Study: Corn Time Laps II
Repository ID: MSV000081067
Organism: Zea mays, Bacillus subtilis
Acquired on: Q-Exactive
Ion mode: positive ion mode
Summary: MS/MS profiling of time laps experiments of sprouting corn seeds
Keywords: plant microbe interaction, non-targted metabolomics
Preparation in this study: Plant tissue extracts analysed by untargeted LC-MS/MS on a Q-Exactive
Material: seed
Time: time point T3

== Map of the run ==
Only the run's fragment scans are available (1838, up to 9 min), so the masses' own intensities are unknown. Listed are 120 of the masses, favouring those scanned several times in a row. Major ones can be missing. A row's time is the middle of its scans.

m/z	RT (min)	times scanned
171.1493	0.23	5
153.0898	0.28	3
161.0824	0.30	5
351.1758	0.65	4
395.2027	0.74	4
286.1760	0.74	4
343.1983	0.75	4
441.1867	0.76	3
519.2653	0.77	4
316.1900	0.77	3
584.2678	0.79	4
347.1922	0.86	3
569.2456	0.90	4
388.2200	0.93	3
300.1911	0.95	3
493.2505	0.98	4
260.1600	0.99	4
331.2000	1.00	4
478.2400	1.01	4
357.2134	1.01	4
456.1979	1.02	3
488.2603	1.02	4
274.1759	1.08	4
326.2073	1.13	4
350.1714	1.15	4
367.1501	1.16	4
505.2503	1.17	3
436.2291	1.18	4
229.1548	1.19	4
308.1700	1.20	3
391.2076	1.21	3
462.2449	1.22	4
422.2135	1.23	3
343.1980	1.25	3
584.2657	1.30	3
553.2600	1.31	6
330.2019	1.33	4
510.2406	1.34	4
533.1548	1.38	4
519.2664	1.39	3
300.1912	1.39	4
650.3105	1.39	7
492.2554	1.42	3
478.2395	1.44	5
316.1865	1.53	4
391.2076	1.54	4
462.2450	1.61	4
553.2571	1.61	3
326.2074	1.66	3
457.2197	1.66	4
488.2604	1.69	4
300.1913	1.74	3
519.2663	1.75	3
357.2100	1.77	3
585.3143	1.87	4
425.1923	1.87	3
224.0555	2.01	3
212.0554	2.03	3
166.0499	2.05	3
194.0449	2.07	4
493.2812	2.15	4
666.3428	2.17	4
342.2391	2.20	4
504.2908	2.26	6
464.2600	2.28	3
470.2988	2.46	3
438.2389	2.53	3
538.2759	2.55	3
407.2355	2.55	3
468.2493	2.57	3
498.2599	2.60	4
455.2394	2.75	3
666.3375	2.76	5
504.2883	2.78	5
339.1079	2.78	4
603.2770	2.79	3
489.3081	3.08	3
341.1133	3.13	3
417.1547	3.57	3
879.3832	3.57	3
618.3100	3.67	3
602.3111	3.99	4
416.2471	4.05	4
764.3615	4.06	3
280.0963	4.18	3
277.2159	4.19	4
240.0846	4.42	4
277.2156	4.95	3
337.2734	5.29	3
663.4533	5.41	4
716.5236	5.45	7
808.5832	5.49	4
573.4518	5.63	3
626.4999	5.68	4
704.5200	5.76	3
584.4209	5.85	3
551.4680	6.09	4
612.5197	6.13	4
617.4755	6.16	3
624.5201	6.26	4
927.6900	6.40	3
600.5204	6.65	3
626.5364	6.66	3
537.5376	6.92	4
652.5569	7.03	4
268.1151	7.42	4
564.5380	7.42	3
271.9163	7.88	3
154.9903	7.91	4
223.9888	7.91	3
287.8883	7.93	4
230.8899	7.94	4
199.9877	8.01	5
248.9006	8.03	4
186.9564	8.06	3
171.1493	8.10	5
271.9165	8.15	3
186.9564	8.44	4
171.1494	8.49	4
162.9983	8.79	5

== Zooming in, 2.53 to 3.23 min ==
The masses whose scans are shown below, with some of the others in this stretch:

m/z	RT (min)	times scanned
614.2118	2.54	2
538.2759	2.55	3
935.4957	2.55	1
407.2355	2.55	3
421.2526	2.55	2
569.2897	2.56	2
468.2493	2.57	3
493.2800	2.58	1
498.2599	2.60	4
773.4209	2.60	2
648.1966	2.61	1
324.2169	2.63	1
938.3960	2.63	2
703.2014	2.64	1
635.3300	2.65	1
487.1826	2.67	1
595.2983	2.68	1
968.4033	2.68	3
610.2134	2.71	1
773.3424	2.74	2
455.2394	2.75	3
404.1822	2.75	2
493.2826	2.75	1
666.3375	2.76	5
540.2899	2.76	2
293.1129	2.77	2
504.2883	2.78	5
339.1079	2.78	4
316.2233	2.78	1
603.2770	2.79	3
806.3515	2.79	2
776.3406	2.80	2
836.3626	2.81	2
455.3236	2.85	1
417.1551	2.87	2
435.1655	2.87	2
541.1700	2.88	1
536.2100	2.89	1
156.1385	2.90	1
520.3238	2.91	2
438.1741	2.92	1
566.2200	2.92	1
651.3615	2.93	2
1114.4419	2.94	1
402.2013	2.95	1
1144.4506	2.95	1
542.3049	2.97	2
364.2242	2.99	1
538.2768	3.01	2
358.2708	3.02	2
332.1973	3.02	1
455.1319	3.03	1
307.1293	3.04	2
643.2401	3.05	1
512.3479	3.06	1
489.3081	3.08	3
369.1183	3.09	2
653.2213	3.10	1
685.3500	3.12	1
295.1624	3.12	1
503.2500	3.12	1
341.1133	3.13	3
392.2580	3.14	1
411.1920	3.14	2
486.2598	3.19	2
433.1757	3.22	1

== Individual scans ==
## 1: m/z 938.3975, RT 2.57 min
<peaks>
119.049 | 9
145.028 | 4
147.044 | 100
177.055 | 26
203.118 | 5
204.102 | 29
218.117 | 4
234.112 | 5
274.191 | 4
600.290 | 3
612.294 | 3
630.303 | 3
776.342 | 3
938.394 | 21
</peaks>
Best ion formula, uncertain: C47H60N3O17+.
Assigned peaks:
- 938.394 = precursor
- 234.112 = C13H16NO3+
- 218.117 = C13H16NO2+
- 204.102 = C12H14NO2+
- 203.118 = C12H15N2O+
- 177.055 = C10H9O3+
- 147.044 = C9H7O2+
- 145.028 = C9H5O2+
- 119.049 = C8H7O+

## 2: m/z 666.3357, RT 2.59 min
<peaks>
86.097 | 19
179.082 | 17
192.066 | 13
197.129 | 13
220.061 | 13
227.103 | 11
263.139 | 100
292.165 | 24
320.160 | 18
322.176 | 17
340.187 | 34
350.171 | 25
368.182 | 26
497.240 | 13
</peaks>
Best ion formula, uncertain: C31H48N5O11+. A better scan would help confirm this.
Assigned peaks:
- 497.240 = C25H37O10+
- 368.182 = C17H26N3O6+
- 350.171 = C17H24N3O5+
- 340.187 = C16H26N3O5+
- 322.176 = C16H24N3O4+
- 320.160 = C16H22N3O4+
- 292.165 = C15H22N3O3+
- 263.139 = C14H19N2O3+
- 227.103 = C10H15N2O4+
- 197.129 = C10H17N2O2+
- 192.066 = C10H10NO3+
- 179.082 = C9H11N2O2+
- 86.097 = C5H12N+

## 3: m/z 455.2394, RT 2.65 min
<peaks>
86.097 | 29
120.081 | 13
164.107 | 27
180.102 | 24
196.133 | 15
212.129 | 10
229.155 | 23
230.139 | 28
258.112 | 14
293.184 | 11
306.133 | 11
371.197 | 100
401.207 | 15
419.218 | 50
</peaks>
C22H35N2O8+; most likely C22H34N2O8 as [M+H]+. No structure assigned. Likely class: Carboxylic acids and derivatives.
Assigned peaks:
- 419.218 = C22H31N2O6+
- 401.207 = C22H29N2O5+
- 371.197 = C21H27N2O4+
- 306.133 = C16H20NO5+
- 230.139 = C11H20NO4+
- 229.155 = C11H21N2O3+
- 212.129 = C11H18NO3+
- 196.133 = C11H18NO2+
- 180.102 = C10H14NO2+
- 164.107 = C10H14NO+
- 120.081 = C8H10N+
- 86.097 = C5H12N+
Possible structures for C22H34N2O8 [M+H]+ (probability):
- 0.11 COC(=O)C(Cc1ccccc1)NC(=O)C(CC(C)C)NCC(=O)C(O)C(O)C(O)CO (in silico)
- 0.89 other

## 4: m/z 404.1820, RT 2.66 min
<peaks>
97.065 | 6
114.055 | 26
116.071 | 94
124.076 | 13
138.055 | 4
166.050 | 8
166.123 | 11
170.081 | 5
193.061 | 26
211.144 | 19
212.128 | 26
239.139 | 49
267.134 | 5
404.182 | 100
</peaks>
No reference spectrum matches. Candidate ion formulas, none certain: C20H26N3O6+ 0.40. By mass alone: 116.071 C5H10NO2+, 114.055 C5H8NO2+.

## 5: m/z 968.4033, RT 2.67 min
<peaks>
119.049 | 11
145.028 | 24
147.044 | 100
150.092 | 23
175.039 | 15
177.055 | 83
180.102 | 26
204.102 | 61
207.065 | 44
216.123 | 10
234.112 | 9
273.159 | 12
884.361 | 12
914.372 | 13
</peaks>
C48H62N3O18+; most likely C24H29NO9 as [2M+NH4]+. No structure assigned. This ion alone may not settle the call.
Assigned peaks:
- 914.372 = C48H56N3O15+
- 884.361 = C47H54N3O14+
- 273.159 = C16H21N2O2+
- 234.112 = C13H16NO3+
- 216.123 = C10H18NO4+
- 207.065 = C11H11O4+
- 204.102 = C12H14NO2+
- 180.102 = C10H14NO2+
- 177.055 = C10H9O3+
- 175.039 = C10H7O3+
- 150.092 = C9H12NO+
- 147.044 = C9H7O2+
- 145.028 = C9H5O2+
- 119.049 = C8H7O+

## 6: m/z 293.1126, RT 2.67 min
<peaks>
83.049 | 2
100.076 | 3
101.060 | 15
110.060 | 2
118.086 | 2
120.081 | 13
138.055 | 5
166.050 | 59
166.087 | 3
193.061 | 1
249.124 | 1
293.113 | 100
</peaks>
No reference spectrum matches. Candidate ion formulas, none certain: C14H17N2O5+ 0.58. If right, neutral C14H16N2O5, [M+H]+. Assuming C14H17N2O5+: fragments: 166.087 C9H12NO2+, 166.050 C8H8NO3+, 138.055 C7H8NO2+, 120.081 C8H10N+, 118.086 C5H12NO2+, 101.060 C5H9O2+, 100.076 C5H10NO+.

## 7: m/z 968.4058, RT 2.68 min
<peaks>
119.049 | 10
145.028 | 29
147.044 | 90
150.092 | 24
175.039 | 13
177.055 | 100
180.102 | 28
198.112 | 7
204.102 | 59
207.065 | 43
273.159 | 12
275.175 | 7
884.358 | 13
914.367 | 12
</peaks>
Tentatively COc1cc(C=CC(=O)NCCc2ccc(O)cc2)ccc1OC1OC(CO)C(O)C(O)C1O or a related isomer (C24H29NO9, [2M+NH4]+). This ion alone may not settle the call.
Assigned peaks:
- 914.367 = C48H56N3O15+
- 884.358 = C47H54N3O14+
- 275.175 = C16H23N2O2+
- 273.159 = C16H21N2O2+
- 207.065 = C11H11O4+
- 204.102 = C12H14NO2+
- 198.112 = C10H16NO3+
- 180.102 = C10H14NO2+
- 177.055 = C10H9O3+
- 175.039 = C10H7O3+
- 150.092 = C9H12NO+
- 147.044 = C9H7O2+
- 145.028 = C9H5O2+
- 119.049 = C8H7O+

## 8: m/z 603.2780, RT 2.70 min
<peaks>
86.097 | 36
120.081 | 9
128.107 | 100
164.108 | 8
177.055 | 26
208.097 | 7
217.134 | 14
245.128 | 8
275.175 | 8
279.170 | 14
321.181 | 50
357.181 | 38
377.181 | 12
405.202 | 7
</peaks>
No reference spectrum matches. No confident formula. Neutral losses: C12H20O10 to 279.170. By mass alone: 164.108 C10H14NO+, 120.081 C8H10N+, 86.097 C5H12N+.

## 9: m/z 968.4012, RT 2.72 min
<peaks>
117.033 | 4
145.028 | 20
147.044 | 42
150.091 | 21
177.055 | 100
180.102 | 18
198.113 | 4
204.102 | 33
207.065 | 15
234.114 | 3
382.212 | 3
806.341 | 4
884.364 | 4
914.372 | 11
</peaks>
C48H62N3O18+; most likely C24H29NO9 as [2M+NH4]+. No structure assigned. This ion alone may not settle the call.
Assigned peaks:
- 914.372 = C48H56N3O15+
- 207.065 = C11H11O4+
- 204.102 = C12H14NO2+
- 198.113 = C10H16NO3+
- 180.102 = C10H14NO2+
- 177.055 = C10H9O3+
- 150.091 = C9H12NO+
- 147.044 = C9H7O2+
- 145.028 = C9H5O2+
- 117.033 = C8H5O+

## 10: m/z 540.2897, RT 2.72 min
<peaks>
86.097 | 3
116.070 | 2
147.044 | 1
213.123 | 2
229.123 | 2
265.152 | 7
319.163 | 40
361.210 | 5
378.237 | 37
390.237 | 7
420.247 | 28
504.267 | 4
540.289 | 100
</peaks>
Best ion formula, uncertain: C24H43N3NaO9+.
Assigned peaks:
- 540.289 = precursor
- 378.237 = C18H33N3NaO4+
- 361.210 = C18H30N2NaO4+
- 319.163 = C15H24N2NaO4+
- 265.152 = C12H22N2NaO3+
- 213.123 = C10H17N2O3+
- 86.097 = C5H12N+

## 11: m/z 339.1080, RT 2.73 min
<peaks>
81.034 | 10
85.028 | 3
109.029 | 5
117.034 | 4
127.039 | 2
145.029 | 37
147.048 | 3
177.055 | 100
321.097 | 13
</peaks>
Tentatively HY-N2723, COc1cc(C=CC(=O)OCC2OC(O)C(O)C(O)C2O)ccc1O or a related isomer (C16H20O9, [M+H-H2O]+). Likely class: Cinnamic acids and derivatives.
Assigned peaks:
- 321.097 = C16H17O7+
- 177.055 = C10H9O3+
- 145.029 = C9H5O2+
- 109.029 = C6H5O2+
- 81.034 = C5H5O+
Possible structures for C16H20O9 [M+H-H2O]+ (probability):
- 0.19 HY-N2723, COc1cc(C=CC(=O)OCC2OC(O)C(O)C(O)C2O)ccc1O
- 0.14 Feruloyl Hexoside, COc1cc(C=CC(=O)OC2OC(CO)C(O)C(O)C2O)ccc1O
- 0.67 other

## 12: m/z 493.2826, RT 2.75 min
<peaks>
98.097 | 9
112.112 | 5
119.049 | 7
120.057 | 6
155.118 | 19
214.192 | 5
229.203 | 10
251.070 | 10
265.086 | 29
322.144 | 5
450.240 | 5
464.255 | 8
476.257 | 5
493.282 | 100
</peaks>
Tentatively O=C1C2c3cc(ccc3OC2c2ccc(O)cc2)C2CC(O)=NCCCN1CCCCNCCCN2 or a related isomer (C28H36N4O4, [M+H]+). Likely class: 2-arylbenzofuran flavonoids.
Assigned peaks:
- 493.282 = precursor
- 476.257 = C28H34N3O4+
- 464.255 = C27H34N3O4+
- 450.240 = C26H32N3O4+
- 322.144 = C20H20NO3+
- 265.086 = C17H13O3+
- 251.070 = C16H11O3+
- 229.203 = C11H25N4O+
- 214.192 = C11H24N3O+
- 155.118 = C8H15N2O+
- 120.057 = C8H8O+•
- 119.049 = C8H7O+
- 112.112 = C7H14N+
- 98.097 = C6H12N+
Possible structures for C28H36N4O4 [M+H]+ (probability):
- 0.35 O=C1C2c3cc(ccc3OC2c2ccc(O)cc2)C2CC(O)=NCCCN1CCCCNCCCN2
- 0.12 O=C1CC2NCCCNCCCCN(CCCN1)C(=O)C=Cc1ccc(O)c(c1)Oc1ccc2cc1
- 0.11 O=C1CC2NCCCNCCCCN(CCCN1)C(=O)C1c3c(cccc32)OC1c1ccc(O)cc1
- 0.06 O=C1CC2NCCCCNCCCN(CCCN1)C(=O)C1c3cc2ccc3OC1c1ccc(O)cc1
- 0.36 other

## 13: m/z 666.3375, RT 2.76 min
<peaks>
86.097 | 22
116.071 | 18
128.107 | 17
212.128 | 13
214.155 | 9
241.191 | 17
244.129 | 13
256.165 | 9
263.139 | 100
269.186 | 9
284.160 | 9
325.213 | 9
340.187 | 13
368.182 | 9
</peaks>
C31H48N5O11+; most likely C31H47N5O11 as [M+H]+. No structure assigned.
Assigned peaks:
- 368.182 = C17H26N3O6+
- 340.187 = C16H26N3O5+
- 325.213 = C17H29N2O4+
- 284.160 = C13H22N3O4+
- 269.186 = C14H25N2O3+
- 263.139 = C14H19N2O3+
- 256.165 = C12H22N3O3+
- 244.129 = C10H18N3O4+
- 241.191 = C13H25N2O2+
- 214.155 = C10H20N3O2+
- 212.128 = C11H18NO3+
- 128.107 = C7H14NO+
- 116.071 = C5H10NO2+
- 86.097 = C5H12N+

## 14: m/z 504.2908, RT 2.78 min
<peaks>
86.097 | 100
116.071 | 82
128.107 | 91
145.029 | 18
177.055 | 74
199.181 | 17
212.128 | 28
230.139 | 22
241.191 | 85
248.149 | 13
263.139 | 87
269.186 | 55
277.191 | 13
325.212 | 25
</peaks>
C23H42N3O9+; most likely C23H41N3O9 as [M+H]+. No structure assigned.
Assigned peaks:
- 325.212 = C17H29N2O4+
- 277.191 = C16H25N2O2+
- 269.186 = C14H25N2O3+
- 263.139 = C14H19N2O3+
- 248.149 = C11H22NO5+
- 241.191 = C13H25N2O2+
- 230.139 = C11H20NO4+
- 212.128 = C11H18NO3+
- 199.181 = C11H23N2O+
- 177.055 = C10H9O3+
- 145.029 = C9H5O2+
- 128.107 = C7H14NO+
- 116.071 = C5H10NO2+
- 86.097 = C5H12N+

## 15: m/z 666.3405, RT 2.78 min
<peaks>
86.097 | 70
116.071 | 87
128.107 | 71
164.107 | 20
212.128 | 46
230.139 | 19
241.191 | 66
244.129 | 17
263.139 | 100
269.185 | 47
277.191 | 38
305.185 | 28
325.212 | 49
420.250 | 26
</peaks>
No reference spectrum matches. No confident formula. By mass alone: 116.071 C5H10NO2+, 86.097 C5H12N+.

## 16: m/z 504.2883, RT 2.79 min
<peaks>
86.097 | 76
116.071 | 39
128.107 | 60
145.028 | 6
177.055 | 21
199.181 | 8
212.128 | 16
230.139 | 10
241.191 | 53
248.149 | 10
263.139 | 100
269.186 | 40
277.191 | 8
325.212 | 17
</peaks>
C23H42N3O9+; most likely C23H41N3O9 as [M+H]+. No structure assigned.
Assigned peaks:
- 325.212 = C17H29N2O4+
- 277.191 = C16H25N2O2+
- 269.186 = C14H25N2O3+
- 263.139 = C14H19N2O3+
- 248.149 = C11H22NO5+
- 241.191 = C13H25N2O2+
- 230.139 = C11H20NO4+
- 212.128 = C11H18NO3+
- 199.181 = C11H23N2O+
- 177.055 = C10H9O3+
- 145.028 = C9H5O2+
- 128.107 = C7H14NO+
- 116.071 = C5H10NO2+
- 86.097 = C5H12N+

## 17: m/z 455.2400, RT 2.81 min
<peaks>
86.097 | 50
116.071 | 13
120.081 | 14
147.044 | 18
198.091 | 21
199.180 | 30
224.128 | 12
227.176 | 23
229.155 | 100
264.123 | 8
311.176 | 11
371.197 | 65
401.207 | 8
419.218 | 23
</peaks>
C22H35N2O8+; most likely C22H34N2O8 as [M+H]+. No structure assigned. A better scan would help confirm this.
Assigned peaks:
- 419.218 = C22H31N2O6+
- 401.207 = C22H29N2O5+
- 371.197 = C21H27N2O4+
- 311.176 = C19H23N2O2+
- 264.123 = C14H18NO4+
- 229.155 = C11H21N2O3+
- 227.176 = C12H23N2O2+
- 224.128 = C12H18NO3+
- 199.180 = C11H23N2O+
- 198.091 = C13H12NO+
- 147.044 = C9H7O2+
- 120.081 = C8H10N+
- 116.071 = C5H10NO2+
- 86.097 = C5H12N+

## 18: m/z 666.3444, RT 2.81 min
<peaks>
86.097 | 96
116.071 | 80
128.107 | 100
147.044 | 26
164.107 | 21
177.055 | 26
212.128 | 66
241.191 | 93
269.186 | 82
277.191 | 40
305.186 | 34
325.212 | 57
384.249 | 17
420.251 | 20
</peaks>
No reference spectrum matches. No confident formula. By mass alone: 116.071 C5H10NO2+, 86.097 C5H12N+.

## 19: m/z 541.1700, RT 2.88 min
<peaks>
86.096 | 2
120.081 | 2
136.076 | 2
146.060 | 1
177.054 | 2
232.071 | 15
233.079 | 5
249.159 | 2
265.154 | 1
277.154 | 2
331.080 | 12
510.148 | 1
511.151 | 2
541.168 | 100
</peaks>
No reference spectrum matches. No confident formula. By mass alone: 120.081 C8H10N+, 86.096 C5H12N+.

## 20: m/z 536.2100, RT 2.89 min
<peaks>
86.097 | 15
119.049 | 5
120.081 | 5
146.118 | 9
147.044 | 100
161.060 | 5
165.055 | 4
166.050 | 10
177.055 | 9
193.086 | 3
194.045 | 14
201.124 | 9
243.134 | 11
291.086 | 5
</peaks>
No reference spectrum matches. Candidate ion formulas, none certain: C24H35NNaO11+ 0.10. By mass alone: 120.081 C8H10N+, 86.097 C5H12N+.

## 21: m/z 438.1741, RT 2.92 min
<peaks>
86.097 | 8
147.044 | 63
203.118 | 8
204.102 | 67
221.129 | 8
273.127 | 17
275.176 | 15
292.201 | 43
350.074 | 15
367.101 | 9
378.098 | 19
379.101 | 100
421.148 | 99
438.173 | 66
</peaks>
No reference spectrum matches. No confident formula. Neutral losses: NH3 to 421.148, C3H9N to 379.101. By mass alone: 86.097 C5H12N+.

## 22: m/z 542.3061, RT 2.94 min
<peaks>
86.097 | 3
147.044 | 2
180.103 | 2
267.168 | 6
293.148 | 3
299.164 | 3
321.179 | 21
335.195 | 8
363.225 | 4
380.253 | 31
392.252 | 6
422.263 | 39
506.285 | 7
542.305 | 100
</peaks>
C24H45N3NaO9+; most likely C24H45N3O9 as [M+Na]+. No structure assigned.
Assigned peaks:
- 542.305 = precursor
- 392.252 = C19H35N3NaO4+
- 380.253 = C18H35N3NaO4+
- 363.225 = C18H32N2NaO4+
- 335.195 = C16H28N2NaO4+
- 321.179 = C15H26N2NaO4+
- 267.168 = C12H24N2NaO3+
- 180.103 = C10H14NO2+
- 147.044 = C9H7O2+
- 86.097 = C5H12N+

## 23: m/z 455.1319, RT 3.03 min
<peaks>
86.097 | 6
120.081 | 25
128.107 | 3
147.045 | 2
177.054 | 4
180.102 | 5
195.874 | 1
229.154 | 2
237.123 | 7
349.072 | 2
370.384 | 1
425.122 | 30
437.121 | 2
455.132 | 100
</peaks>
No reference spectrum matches. Candidate ion formulas, none certain: C16H27N2O11S+ 0.41. Neutral losses: CH2O to 425.122. By mass alone: 120.081 C8H10N+, 86.097 C5H12N+.

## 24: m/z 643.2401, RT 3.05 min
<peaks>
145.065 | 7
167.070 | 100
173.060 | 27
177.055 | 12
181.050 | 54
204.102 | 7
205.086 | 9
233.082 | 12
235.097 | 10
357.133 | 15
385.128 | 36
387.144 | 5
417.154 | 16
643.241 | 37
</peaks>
C33H39O13+; most likely C33H38O13 as [M+H]+. No structure assigned.
Assigned peaks:
- 643.241 = precursor
- 417.154 = C22H25O8+
- 387.144 = C21H23O7+
- 385.128 = C21H21O7+
- 357.133 = C20H21O6+
- 235.097 = C13H15O4+
- 233.082 = C13H13O4+
- 205.086 = C12H13O3+
- 181.050 = C9H9O4+
- 177.055 = C10H9O3+
- 173.060 = C11H9O2+
- 167.070 = C9H11O3+
- 145.065 = C10H9O+

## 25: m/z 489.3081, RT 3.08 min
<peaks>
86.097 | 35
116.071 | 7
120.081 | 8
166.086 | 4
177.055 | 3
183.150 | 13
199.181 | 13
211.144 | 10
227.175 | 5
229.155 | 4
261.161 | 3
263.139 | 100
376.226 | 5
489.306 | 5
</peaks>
C26H41N4O5+; most likely C26H40N4O5 as [M+H]+. No structure assigned.
Assigned peaks:
- 489.306 = precursor
- 263.139 = C14H19N2O3+
- 227.175 = C12H23N2O2+
- 211.144 = C11H19N2O2+
- 199.181 = C11H23N2O+
- 183.150 = C10H19N2O+
- 120.081 = C8H10N+
- 116.071 = C5H10NO2+
- 86.097 = C5H12N+

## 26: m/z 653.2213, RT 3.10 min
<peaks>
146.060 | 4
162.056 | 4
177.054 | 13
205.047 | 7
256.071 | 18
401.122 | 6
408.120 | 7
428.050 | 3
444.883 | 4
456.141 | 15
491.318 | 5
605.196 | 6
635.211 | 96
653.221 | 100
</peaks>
C32H38NaO13+; most likely C32H38O13 as [M+Na]+. No structure assigned.
Assigned peaks:
- 653.221 = precursor
- 635.211 = C32H36NaO12+
- 605.196 = C31H34NaO11+
- 256.071 = C13H13NaO4+•
- 205.047 = C9H10NaO4+
- 177.054 = C10H9O3+
Possible structures for C32H38O13 [M+Na]+ (probability):
- 0.18 COc1cc(C(O)C(CO)Oc2c(OC)cc(C3OCC(C(=O)c4cc(OC)c(O)c(OC)c4)C3CO)cc2OC)ccc1O
- 0.03 COc1cc(C(O)C(CO)Oc2c(OC)cc(C3OCC4C(c5cc(OC)c(O)c(OC)c5)OCC34)c(O)c2OC)ccc1O (in silico)
- 0.79 other

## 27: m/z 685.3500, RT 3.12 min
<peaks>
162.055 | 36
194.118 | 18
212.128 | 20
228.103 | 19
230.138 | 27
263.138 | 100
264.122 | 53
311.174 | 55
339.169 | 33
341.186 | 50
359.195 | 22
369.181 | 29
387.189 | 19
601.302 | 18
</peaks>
Best ion formula, uncertain: C32H50N6NaO9+. This ion alone may not settle the call.
Assigned peaks:
- 228.103 = C14H14NO2+
- 212.128 = C11H18NO3+
- 194.118 = C11H16NO2+
- 162.055 = C9H8NO2+

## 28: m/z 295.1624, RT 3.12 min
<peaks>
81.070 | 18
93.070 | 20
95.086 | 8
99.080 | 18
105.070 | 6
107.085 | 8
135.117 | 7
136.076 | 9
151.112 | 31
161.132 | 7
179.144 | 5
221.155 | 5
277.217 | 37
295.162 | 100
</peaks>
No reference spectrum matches. No confident formula. By mass alone: 135.117 C10H15+, 107.085 C8H11+, 95.086 C7H11+, 93.070 C7H9+, 81.070 C6H9+.

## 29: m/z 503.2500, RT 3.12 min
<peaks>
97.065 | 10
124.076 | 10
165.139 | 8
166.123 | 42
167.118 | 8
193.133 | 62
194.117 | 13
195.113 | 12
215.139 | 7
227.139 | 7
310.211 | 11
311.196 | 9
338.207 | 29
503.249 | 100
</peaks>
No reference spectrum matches. No confident formula. By mass alone: 165.139 C10H17N2+.

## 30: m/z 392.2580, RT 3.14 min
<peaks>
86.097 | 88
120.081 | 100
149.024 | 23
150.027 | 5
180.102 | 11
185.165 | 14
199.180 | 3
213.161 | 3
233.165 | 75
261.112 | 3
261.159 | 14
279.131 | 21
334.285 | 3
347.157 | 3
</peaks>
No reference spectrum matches. No confident formula. By mass alone: 120.081 C8H10N+, 86.097 C5H12N+.

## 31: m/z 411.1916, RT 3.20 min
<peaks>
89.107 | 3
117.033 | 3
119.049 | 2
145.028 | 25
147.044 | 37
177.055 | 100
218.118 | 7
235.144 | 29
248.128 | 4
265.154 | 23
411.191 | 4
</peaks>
[M+H]+ of C23H26N2O5, probably COc1cc(C=CC(=O)NCCCCNC(=O)C=Cc2ccc(O)cc2)ccc1O. Likely class: Cinnamic acids and derivatives.
Assigned peaks:
- 411.191 = precursor
- 265.154 = C14H21N2O3+
- 235.144 = C13H19N2O2+ from *NCCCCNC(=O)C=Cc1ccc(O)cc1
- 218.118 = C13H16NO2+ from *CCCCNC(=O)C=Cc1ccc(O)cc1
- 177.055 = C10H9O3+ feruloyl acylium
- 147.044 = C9H7O2+ coumaroyl acylium
- 145.028 = C9H5O2+
Possible structures for C23H26N2O5 [M+H]+ (probability):
- 0.73 COc1cc(C=CC(=O)NCCCCNC(=O)C=Cc2ccc(O)cc2)ccc1O
- 0.04 Coumaroyl feruloylputrescine, COc1cc(C=CC(=O)N(CCCCN)C(=O)C=Cc2ccc(O)cc2)ccc1O
- 0.23 other

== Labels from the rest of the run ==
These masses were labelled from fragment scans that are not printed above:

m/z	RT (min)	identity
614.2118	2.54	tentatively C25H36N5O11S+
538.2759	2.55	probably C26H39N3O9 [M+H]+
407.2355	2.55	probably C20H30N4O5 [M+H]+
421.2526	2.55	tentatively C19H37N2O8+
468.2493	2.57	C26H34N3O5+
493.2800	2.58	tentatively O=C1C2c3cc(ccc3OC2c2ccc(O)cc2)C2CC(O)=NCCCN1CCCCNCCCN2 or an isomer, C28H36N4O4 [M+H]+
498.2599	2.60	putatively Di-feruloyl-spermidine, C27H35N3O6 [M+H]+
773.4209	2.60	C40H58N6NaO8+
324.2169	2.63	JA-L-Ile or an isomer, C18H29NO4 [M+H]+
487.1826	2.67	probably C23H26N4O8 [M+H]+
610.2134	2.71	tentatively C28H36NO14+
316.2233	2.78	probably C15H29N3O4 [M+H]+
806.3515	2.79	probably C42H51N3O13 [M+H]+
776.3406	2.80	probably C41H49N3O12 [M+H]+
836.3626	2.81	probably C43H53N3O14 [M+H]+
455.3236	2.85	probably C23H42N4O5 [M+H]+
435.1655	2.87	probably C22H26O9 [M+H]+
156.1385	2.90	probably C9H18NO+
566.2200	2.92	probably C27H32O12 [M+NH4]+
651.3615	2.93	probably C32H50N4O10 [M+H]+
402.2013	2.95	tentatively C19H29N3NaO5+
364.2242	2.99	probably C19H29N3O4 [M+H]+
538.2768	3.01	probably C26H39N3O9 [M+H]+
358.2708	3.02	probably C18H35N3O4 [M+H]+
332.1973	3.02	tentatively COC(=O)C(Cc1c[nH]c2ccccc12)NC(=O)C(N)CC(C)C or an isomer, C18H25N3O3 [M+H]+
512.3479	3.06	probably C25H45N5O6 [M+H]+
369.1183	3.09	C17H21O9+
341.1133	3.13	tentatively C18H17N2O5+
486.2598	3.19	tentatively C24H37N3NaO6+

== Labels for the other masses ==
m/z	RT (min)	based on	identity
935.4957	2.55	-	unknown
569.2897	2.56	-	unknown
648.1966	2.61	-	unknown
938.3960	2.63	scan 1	tentatively C47H60N3O17+
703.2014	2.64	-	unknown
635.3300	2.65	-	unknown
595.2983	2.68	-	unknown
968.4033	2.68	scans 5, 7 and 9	tentatively COc1cc(C=CC(=O)NCCc2ccc(O)cc2)ccc1OC1OC(CO)C(O)C(O)C1O or an isomer, C24H29NO9 [2M+NH4]+
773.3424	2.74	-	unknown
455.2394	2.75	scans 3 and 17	probably C22H34N2O8 [M+H]+
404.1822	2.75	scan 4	unknown
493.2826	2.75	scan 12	tentatively O=C1C2c3cc(ccc3OC2c2ccc(O)cc2)C2CC(O)=NCCCN1CCCCNCCCN2 or an isomer, C28H36N4O4 [M+H]+
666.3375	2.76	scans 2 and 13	probably C31H47N5O11 [M+H]+
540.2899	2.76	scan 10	tentatively C24H43N3NaO9+
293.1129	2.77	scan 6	unknown
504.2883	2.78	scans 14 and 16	probably C23H41N3O9 [M+H]+
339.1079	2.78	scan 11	tentatively HY-N2723 or an isomer, C16H20O9 [M+H-H2O]+
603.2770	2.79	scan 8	unknown
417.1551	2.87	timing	probably [M+H-H2O]+ of the molecule that gives 435.1655 (C22H26O9)
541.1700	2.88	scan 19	unknown
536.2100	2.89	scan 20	unknown
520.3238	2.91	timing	probably [M+H]+ of the molecule that gives 542.3049 (C24H45N3O9)
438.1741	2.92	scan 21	unknown
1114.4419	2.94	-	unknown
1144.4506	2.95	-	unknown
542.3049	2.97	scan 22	probably C24H45N3O9 [M+Na]+
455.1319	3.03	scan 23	unknown
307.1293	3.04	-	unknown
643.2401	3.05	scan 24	probably C33H38O13 [M+H]+
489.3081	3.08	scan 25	probably C26H40N4O5 [M+H]+
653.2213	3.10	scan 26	probably C32H38O13 [M+Na]+
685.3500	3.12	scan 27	tentatively C32H50N6NaO9+
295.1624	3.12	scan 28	unknown
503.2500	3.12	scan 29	unknown
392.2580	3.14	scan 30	unknown
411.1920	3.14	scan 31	likely COc1cc(C=CC(=O)NCCCCNC(=O)C=Cc2ccc(O)cc2)ccc1O, C23H26N2O5 [M+H]+
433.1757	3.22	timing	probably [M+Na]+ of the molecule that gives 411.1920 (C23H26N2O5)

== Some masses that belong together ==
- At 2.87 min, 2 masses probably come from one molecule, C22H26O9: 435.1655 [M+H]+ and 417.1551 [M+H-H2O]+.
- At 2.97 min, 2 masses probably come from one molecule, C24H45N3O9: 542.3049 [M+Na]+ and 520.3238 [M+H]+.
- At 3.14 min, 2 masses probably come from one molecule, likely COc1cc(C=CC(=O)NCCCCNC(=O)C=Cc2ccc(O)cc2)ccc1O (C23H26N2O5): 411.1920 [M+H]+ and 433.1757 [M+Na]+.